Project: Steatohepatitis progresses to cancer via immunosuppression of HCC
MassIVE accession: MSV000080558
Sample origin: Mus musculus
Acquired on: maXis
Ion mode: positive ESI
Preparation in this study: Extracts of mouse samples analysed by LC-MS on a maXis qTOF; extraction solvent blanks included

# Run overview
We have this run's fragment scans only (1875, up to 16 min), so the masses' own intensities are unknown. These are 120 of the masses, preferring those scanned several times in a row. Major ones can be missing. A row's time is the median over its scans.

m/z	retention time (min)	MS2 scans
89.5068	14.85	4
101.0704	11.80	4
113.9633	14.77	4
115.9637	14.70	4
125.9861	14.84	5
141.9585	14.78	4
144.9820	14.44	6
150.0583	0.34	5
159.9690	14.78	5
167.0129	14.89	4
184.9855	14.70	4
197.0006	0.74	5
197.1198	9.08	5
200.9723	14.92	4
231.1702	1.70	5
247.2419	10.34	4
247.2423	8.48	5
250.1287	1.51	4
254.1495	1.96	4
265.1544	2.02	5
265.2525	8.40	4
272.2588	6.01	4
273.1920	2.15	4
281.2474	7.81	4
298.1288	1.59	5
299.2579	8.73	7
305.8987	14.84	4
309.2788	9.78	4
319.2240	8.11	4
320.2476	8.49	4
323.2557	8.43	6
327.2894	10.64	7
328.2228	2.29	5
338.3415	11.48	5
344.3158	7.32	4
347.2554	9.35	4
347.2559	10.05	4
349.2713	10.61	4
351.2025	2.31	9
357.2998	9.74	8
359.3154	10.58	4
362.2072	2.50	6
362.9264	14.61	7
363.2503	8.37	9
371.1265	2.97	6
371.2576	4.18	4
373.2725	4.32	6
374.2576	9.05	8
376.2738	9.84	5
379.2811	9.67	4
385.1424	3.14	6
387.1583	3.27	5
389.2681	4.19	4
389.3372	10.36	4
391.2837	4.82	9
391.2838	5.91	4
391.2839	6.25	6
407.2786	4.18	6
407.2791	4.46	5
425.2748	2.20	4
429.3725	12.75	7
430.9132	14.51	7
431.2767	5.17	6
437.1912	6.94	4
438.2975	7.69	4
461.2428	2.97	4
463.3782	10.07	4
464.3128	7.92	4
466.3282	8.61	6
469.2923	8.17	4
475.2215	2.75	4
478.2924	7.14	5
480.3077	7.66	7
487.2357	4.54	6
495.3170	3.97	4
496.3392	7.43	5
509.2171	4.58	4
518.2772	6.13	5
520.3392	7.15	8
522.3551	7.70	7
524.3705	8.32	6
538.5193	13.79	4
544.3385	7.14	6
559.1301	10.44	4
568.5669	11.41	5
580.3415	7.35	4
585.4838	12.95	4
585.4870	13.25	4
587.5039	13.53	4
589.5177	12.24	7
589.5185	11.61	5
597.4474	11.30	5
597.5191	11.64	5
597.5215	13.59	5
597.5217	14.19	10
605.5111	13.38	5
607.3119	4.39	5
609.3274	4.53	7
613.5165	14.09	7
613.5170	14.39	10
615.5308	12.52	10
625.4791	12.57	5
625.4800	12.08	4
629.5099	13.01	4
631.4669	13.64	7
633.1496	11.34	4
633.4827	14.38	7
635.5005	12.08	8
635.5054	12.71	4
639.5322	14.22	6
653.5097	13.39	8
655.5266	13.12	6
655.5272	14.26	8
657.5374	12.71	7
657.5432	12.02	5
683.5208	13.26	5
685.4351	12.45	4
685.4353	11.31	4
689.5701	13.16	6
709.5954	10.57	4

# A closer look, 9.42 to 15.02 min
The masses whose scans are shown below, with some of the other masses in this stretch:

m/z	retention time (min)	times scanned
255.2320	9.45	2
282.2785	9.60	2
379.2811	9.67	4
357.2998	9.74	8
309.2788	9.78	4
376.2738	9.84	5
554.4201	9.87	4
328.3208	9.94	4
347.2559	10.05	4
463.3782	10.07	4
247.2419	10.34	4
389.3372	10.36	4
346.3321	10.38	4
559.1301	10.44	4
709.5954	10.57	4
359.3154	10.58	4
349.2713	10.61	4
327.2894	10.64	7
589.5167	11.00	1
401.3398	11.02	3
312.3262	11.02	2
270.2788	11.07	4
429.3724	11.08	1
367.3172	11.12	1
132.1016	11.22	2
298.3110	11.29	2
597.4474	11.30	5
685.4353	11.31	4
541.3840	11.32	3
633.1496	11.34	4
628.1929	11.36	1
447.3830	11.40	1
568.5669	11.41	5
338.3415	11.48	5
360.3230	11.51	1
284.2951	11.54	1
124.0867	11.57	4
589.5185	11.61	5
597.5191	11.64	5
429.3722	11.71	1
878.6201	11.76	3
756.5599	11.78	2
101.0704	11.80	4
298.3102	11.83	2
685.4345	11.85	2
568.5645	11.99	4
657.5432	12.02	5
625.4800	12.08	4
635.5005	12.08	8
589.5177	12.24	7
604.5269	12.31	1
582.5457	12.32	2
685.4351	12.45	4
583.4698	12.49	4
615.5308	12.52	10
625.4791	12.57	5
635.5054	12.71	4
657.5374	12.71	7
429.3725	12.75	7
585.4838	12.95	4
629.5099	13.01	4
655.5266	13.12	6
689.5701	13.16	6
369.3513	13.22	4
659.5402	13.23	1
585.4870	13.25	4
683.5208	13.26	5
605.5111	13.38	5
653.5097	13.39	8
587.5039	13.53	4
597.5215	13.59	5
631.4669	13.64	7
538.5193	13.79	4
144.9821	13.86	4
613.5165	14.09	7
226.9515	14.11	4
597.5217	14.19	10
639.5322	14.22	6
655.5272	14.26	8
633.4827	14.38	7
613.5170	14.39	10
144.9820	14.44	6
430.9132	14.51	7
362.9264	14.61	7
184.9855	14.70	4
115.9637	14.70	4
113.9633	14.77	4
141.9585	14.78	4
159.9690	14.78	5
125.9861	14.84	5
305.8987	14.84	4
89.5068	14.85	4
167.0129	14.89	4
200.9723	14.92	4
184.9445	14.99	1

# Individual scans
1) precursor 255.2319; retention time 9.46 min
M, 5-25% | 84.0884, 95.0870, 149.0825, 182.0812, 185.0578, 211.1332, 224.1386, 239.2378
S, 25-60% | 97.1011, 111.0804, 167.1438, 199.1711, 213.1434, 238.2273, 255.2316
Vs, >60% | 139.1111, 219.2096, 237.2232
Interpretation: The ion is C16H31O2+. Estimated probability 0.99.
Assigned peaks:
- 95.0870: C7H11+ (C9H20O2 lost)
- 97.1011: C7H13+ (C9H18O2 lost)
- 111.0804: C7H11O+ (C9H20O lost)
- 139.1111: C9H15O+ (C7H16O lost)
- 167.1438: C11H19O+ (C5H12O lost)
- 199.1711: C12H23O2+ (C4H8 lost)
- 219.2096: C16H27+ (2 H2O lost)
- 237.2232: C16H29O+ (H2O lost)
- 255.2316: C16H31O2+ (precursor)

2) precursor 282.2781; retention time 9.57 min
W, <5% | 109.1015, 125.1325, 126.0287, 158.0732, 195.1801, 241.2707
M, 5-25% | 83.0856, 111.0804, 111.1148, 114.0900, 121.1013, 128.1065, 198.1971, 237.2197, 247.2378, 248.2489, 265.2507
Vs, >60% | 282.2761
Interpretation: The ion is C18H36NO+. Estimated probability 0.98.
Assigned peaks:
- 83.0856: C6H11+ (C12H25NO lost)
- 109.1015: C8H13+ (C10H23NO lost)
- 111.0804: C7H11O+ (C11H25N lost)
- 114.0900: C6H12NO+ (C12H24 lost)
- 121.1013: C9H13+
- 125.1325: C9H17+ (C9H19NO lost)
- 128.1065: C7H14NO+ (C11H22 lost)
- 237.2197: C16H29O+ (C2H7N lost)
- 265.2507: C18H33O+ (NH3 lost)
- 282.2761: C18H36NO+ (precursor)

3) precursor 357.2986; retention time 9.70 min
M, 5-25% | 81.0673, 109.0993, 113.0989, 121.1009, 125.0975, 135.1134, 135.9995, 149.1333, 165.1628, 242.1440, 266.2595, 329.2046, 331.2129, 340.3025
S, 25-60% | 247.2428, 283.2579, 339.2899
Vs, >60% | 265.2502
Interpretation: The ion is C21H41O4+. Estimated probability 0.98.
Assigned peaks:
- 121.1009: C9H13+
- 125.0975: C8H13O+
- 149.1333: C11H17+
- 165.1628: C12H21+ (C9H20O4 lost)
- 247.2428: C18H31+
- 265.2502: C18H33O+ (C3H8O3 lost)
- 339.2899: C21H39O3+ (H2O lost)

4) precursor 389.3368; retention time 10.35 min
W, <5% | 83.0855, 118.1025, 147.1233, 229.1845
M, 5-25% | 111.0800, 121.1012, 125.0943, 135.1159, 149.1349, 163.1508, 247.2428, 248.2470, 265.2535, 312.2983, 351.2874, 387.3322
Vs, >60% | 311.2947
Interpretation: Formula candidates: C21H45N2O4+, score 0.09. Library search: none.

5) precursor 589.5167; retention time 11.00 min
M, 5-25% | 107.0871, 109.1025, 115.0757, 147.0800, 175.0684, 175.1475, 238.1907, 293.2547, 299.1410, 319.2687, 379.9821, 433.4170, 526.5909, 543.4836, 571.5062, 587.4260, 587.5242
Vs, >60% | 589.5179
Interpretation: Losses from the precursor: H2O to 571.5062. Low-mass fragments fit 109.1025 C8H13+, 107.0871 C8H11+. No formula scored well. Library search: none.

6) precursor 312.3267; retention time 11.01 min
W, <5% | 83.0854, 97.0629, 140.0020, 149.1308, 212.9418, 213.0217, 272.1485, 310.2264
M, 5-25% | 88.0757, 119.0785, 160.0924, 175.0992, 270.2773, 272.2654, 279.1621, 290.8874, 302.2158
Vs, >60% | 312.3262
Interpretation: Best ion formula, uncertain: C20H42NO+. A better scan would help confirm this.

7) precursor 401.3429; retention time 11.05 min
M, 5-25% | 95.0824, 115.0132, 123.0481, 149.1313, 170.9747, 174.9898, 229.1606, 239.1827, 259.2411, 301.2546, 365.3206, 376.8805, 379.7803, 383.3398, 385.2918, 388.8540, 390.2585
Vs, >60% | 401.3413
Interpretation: Best ion formula, uncertain: C27H45O2+.

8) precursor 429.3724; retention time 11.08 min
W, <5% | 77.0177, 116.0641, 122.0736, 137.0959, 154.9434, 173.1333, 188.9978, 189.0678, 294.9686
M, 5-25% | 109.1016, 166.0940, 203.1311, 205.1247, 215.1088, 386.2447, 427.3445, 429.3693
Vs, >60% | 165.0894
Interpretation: The ion is C29H49O2+. A better scan would help confirm this. Estimated probability 0.95.
Assigned peaks:
- 109.1016: C8H13+
- 137.0959: C9H13O+
- 165.0894: C10H13O2+
- 173.1333: C13H17+
- 429.3693: C29H49O2+ (precursor)

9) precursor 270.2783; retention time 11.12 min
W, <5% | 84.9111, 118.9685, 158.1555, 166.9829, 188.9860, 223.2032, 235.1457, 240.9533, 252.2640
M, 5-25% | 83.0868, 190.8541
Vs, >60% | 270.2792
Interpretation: Best ion formula, uncertain: C17H36NO+.

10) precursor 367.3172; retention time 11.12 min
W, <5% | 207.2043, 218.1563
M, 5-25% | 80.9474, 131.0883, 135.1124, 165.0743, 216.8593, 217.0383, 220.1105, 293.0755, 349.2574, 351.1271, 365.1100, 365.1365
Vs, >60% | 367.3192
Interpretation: Best ion formula, uncertain: C21H44NaO3+. A better scan would help confirm this.

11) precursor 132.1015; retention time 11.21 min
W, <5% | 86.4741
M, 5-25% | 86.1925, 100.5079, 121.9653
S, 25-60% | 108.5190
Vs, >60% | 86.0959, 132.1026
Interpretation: Likely formula C6H13NO2 ([M+H]+, ion C6H14NO2+). Estimated probability 0.81.
Assigned peaks:
- 86.0959: C5H12N+ (CH2O2 lost)
- 132.1026: C6H14NO2+ (precursor)
Chance of each structure for C6H13NO2 [M+H]+:
- Isoleucine, CCC(C)C(N)C(=O)O (0.16)
- Leucine, CC(C)CC(N)C(=O)O (0.05)
- not listed (0.79)

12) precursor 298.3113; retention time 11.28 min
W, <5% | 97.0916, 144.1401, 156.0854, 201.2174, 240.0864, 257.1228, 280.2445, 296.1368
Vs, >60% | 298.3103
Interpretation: The ion is C19H40NO+. A better scan would help confirm this.

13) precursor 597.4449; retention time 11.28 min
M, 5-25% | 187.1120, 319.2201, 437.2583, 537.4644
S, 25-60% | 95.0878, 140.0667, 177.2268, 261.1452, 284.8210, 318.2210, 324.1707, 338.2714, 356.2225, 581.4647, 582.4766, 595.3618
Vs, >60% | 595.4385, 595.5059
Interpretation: Best ion formula, uncertain: C36H62NaO5+. Another ion of the same compound would help confirm this.

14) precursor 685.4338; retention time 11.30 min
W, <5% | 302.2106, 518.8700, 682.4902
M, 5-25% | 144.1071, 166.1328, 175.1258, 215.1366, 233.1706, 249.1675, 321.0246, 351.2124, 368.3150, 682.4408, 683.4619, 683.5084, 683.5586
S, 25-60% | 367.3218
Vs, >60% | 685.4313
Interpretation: The ion is C42H63NaO4P+. Another ion of the same compound would help confirm this.

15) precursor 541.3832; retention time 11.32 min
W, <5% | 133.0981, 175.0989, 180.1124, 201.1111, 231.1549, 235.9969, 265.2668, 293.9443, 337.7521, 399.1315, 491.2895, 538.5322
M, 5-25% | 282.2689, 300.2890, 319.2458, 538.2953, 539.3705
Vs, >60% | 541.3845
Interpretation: Best ion formula, uncertain: C32H54NaO5+. Another ion of the same compound would help confirm this.

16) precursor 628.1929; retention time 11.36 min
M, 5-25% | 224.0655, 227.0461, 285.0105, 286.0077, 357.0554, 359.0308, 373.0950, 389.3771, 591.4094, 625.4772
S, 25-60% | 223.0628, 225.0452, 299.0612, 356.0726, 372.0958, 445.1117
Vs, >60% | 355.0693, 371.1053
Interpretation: Best ion formula, uncertain: C27H34NO16+. A better scan would help confirm this. Estimated probability 0.79.
Assigned peaks:
- 285.0105: C7H9O12+
- 299.0612: C9H15O11+
- 372.0958: C15H18NO10+
- 445.1117: C22H21O10+ (C5H13NO6 lost)

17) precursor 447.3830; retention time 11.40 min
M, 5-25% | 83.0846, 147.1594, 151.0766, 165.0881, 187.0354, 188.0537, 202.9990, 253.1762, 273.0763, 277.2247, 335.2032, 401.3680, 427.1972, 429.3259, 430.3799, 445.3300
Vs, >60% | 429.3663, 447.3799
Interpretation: Best ion formula, uncertain: C29H51O3+.

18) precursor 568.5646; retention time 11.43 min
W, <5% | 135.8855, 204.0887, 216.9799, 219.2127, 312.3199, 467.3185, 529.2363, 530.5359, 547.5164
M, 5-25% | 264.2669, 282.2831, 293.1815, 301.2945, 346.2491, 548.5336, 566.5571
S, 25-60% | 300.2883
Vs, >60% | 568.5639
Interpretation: Best ion formula, uncertain: C36H74NO3+.

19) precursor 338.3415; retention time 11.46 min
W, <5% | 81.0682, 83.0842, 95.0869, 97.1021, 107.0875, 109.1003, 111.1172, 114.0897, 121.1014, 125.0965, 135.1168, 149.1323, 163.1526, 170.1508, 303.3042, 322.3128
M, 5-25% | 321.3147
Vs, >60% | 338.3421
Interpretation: A weak lead: FA 22:1 amide, C22H43NO, [M+H]+. Estimated probability 0.57.
Assigned peaks:
- 81.0682: C6H9+
- 83.0842: C6H11+
- 95.0869: C7H11+
- 97.1021: C7H13+
- 109.1003: C8H13+
- 111.1172: C8H15+
- 114.0897: C6H12NO+
- 121.1014: C9H13+
- 125.0965: C8H13O+
- 135.1168: C10H15+
- 149.1323: C11H17+
- 303.3042: C22H39+ (H2O + NH3 lost)
- 321.3147: C22H41O+ (NH3 lost)
- 322.3128: C21H40NO+ (CH4 lost)
- 338.3421: C22H44NO+ (precursor)

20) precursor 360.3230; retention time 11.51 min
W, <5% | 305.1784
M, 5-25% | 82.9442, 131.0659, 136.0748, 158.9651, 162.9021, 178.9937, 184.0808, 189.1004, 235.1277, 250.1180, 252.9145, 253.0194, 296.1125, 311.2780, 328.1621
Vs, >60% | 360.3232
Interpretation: Comes out with scan 19, and together they fit one molecule, C22H43NO, as [M+H]+ there and [M+Na]+ here. That would make the ion C22H43NNaO+.

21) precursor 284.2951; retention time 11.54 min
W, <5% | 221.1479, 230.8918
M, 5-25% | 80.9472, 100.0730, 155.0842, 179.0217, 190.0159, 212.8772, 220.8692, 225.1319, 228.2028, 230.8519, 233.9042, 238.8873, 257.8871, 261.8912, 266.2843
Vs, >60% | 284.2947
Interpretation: Best ion formula, uncertain: C18H38NO+.

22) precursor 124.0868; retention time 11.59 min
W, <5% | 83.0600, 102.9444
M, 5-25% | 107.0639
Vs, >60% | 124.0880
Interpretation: The ion is C6H10N3+.

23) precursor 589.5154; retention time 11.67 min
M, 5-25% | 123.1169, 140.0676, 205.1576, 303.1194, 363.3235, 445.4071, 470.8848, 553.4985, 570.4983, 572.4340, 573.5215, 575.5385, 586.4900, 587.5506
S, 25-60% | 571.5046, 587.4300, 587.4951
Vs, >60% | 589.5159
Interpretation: Best ion formula, uncertain: C38H69O4+. A better scan would help confirm this.

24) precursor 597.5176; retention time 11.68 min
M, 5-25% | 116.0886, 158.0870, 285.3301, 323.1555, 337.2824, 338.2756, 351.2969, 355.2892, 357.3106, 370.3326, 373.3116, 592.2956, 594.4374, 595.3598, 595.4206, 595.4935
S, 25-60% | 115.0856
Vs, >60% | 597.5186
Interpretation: The ion is C35H69N2O5+. A better scan would help confirm this.

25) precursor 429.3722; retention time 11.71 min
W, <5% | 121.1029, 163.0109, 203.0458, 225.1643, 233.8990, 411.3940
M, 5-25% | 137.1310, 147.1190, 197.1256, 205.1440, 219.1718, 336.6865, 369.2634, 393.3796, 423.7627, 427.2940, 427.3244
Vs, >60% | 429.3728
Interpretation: Best ion formula, uncertain: C29H49O2+. A better scan would help confirm this.

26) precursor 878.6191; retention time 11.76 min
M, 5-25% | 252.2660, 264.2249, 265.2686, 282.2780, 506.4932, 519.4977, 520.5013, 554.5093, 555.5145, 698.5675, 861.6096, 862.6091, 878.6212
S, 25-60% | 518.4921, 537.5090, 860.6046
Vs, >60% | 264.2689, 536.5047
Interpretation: A weak lead: Hex2Cer 34:1;O3, C46H87NO14, [M+H]+. Estimated probability 0.86.
Assigned peaks:
- 252.2660: C17H34N+
- 264.2689: C18H34N+
- 282.2780: C18H36NO+
- 506.4932: C33H64NO2+
- 518.4921: C34H64NO2+
- 536.5047: C34H66NO3+
- 554.5093: C34H68NO4+
- 698.5675: C44H76NO5+
- 860.6046: C46H86NO13+ (H2O lost)
- 878.6212: C46H88NO14+ (precursor)

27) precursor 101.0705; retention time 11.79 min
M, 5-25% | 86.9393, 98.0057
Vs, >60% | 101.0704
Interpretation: Best ion formula, uncertain: C4H9N2O+.

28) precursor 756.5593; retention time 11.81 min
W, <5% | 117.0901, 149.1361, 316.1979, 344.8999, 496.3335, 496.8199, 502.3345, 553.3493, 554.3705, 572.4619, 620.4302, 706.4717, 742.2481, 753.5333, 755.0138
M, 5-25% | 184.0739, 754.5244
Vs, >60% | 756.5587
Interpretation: Likely formula C42H78NO8P ([M+H]+, ion C42H79NO8P+). A better scan would help confirm this. Estimated probability 0.81.
Assigned peaks:
- 117.0901: C6H13O2+
- 572.4619: C36H62NO4+
- 620.4302: C32H63NO8P+ (C10H16 lost)
- 756.5587: C42H79NO8P+ (precursor)

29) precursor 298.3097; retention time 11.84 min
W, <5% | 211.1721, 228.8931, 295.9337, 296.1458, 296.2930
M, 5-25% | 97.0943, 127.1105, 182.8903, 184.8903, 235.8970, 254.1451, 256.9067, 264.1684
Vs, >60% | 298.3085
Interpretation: Best ion formula, uncertain: C19H40NO+.

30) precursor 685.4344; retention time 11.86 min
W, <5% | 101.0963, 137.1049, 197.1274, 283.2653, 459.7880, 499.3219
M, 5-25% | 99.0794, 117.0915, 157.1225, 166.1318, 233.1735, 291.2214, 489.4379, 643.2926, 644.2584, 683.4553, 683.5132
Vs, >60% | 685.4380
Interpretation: The ion is C42H63NaO4P+. Another ion of the same compound would help confirm this.

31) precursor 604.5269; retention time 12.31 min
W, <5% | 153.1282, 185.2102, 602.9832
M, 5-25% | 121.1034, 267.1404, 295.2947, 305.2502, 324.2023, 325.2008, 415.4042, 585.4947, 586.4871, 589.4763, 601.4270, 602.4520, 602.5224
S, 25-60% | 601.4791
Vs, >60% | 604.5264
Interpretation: The ion is C36H71NNaO4+. Another ion of the same compound would help confirm this.

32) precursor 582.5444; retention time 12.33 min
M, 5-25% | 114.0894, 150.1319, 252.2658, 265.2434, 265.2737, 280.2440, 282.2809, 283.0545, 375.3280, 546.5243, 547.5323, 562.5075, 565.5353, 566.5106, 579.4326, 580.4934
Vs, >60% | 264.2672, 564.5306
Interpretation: Likely formula C36H71NO4 ([M+H]+, ion C36H72NO4+). Estimated probability 0.93. Likely class: Sphingolipids.
Assigned peaks:
- 252.2658: C17H34N+
- 264.2672: C18H34N+
- 282.2809: C18H36NO+
- 546.5243: C36H68NO2+ (2 H2O lost)
- 564.5306: C36H70NO3+ (H2O lost)
- 566.5106: C35H68NO4+ (CH4 lost)

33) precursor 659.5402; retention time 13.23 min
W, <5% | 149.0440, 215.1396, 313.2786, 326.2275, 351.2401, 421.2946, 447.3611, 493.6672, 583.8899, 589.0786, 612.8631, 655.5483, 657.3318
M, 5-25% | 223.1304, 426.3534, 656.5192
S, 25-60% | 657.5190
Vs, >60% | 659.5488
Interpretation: No formula scored well. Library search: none.

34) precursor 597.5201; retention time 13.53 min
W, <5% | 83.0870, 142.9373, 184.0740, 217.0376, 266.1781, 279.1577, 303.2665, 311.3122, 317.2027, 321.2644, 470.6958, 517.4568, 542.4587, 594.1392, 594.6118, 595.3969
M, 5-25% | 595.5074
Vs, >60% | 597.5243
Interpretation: Low-mass fragments fit 83.0870 C6H11+. Formula candidates: C35H69N2O5+, score 0.09. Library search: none.

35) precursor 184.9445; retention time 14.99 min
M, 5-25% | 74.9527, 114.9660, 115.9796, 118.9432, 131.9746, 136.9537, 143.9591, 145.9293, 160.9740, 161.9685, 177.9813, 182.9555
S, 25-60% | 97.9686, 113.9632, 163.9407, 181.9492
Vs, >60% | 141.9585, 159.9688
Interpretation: Reads as inorganic or metal-containing ion. Estimated probability 0.80.

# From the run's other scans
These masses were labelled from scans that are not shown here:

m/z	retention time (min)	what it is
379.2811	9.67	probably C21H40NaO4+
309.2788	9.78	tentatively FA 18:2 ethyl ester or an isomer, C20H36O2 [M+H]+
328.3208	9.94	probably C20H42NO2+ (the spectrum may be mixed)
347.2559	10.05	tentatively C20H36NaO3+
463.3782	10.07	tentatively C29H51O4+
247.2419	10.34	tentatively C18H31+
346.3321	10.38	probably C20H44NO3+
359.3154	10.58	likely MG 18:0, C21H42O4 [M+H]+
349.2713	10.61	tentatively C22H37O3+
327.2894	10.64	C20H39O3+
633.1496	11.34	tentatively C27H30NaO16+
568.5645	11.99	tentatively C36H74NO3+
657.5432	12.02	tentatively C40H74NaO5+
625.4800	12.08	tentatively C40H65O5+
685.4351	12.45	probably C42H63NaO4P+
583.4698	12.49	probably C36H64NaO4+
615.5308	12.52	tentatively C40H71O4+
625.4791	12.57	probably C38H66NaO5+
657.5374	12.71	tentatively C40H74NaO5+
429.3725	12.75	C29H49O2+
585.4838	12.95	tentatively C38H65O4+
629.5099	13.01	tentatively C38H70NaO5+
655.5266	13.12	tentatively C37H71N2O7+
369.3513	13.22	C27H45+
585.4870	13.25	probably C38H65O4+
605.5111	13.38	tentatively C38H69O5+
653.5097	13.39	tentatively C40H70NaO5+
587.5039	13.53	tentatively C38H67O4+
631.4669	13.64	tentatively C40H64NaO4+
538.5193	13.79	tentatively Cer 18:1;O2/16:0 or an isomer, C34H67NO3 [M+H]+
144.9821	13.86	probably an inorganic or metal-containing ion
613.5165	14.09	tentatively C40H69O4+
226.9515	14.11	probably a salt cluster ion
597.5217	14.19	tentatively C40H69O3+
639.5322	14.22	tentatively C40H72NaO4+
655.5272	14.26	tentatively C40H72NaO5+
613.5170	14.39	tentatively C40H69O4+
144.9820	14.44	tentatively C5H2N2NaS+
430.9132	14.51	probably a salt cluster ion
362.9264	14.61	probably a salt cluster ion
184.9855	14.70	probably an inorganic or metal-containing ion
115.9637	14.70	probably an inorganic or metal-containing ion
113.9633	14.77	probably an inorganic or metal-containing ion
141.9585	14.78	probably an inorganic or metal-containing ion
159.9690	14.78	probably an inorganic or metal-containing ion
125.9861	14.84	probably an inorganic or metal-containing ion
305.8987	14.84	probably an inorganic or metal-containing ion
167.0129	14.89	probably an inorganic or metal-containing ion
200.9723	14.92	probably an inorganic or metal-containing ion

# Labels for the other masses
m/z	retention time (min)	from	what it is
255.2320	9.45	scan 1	C16H31O2+
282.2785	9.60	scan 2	C18H36NO+
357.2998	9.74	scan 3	C21H41O4+
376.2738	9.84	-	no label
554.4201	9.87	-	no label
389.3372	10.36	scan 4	no label
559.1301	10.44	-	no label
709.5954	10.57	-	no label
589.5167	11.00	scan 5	no label
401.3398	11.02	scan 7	tentatively C27H45O2+
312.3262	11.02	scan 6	tentatively C20H42NO+
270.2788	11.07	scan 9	tentatively C17H36NO+
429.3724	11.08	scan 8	probably C29H49O2+
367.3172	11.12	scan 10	tentatively C21H44NaO3+
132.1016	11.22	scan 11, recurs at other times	probably C6H13NO2 [M+H]+ (perhaps background, or a peak's tail)
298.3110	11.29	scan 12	probably C19H40NO+
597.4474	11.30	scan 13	tentatively C36H62NaO5+
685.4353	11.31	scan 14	probably C42H63NaO4P+
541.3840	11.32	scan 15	tentatively C32H54NaO5+
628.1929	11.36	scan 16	tentatively C27H34NO16+
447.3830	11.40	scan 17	tentatively C29H51O3+
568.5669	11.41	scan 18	tentatively C36H74NO3+
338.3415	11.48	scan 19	tentatively FA 22:1 amide, C22H43NO [M+H]+, usually a lab contaminant
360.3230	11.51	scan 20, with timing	probably [M+Na]+ of the molecule that gives 338.3415 (tentatively FA 22:1 amide), usually a lab contaminant
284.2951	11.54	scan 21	tentatively C18H38NO+
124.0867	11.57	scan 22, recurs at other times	probably C6H10N3+ (perhaps background, or a peak's tail)
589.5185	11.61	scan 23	tentatively C38H69O4+
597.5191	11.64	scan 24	probably C35H69N2O5+
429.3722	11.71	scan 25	tentatively C29H49O2+
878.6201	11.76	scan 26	tentatively Hex2Cer 34:1;O3, C46H87NO14 [M+H]+
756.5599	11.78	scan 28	probably C42H78NO8P [M+H]+
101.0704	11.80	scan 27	tentatively C4H9N2O+
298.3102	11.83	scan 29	tentatively C19H40NO+
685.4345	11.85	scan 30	probably C42H63NaO4P+
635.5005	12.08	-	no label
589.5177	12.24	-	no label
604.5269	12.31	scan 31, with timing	probably [M+Na]+ of the molecule that gives 582.5457 (C36H71NO4)
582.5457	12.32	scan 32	probably C36H71NO4 [M+H]+
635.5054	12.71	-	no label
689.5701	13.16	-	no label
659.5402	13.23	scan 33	no label
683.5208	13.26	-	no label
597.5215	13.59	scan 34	no label
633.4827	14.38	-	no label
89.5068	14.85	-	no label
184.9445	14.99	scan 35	probably an inorganic or metal-containing ion

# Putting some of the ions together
- At 11.48 min, 2 masses probably come from one molecule, tentatively FA 22:1 amide (C22H43NO), usually a lab contaminant: 338.3415 [M+H]+ and 360.3230 [M+Na]+.
- At 12.32 min, 2 masses probably come from one molecule, C36H71NO4: 582.5457 [M+H]+ and 604.5269 [M+Na]+.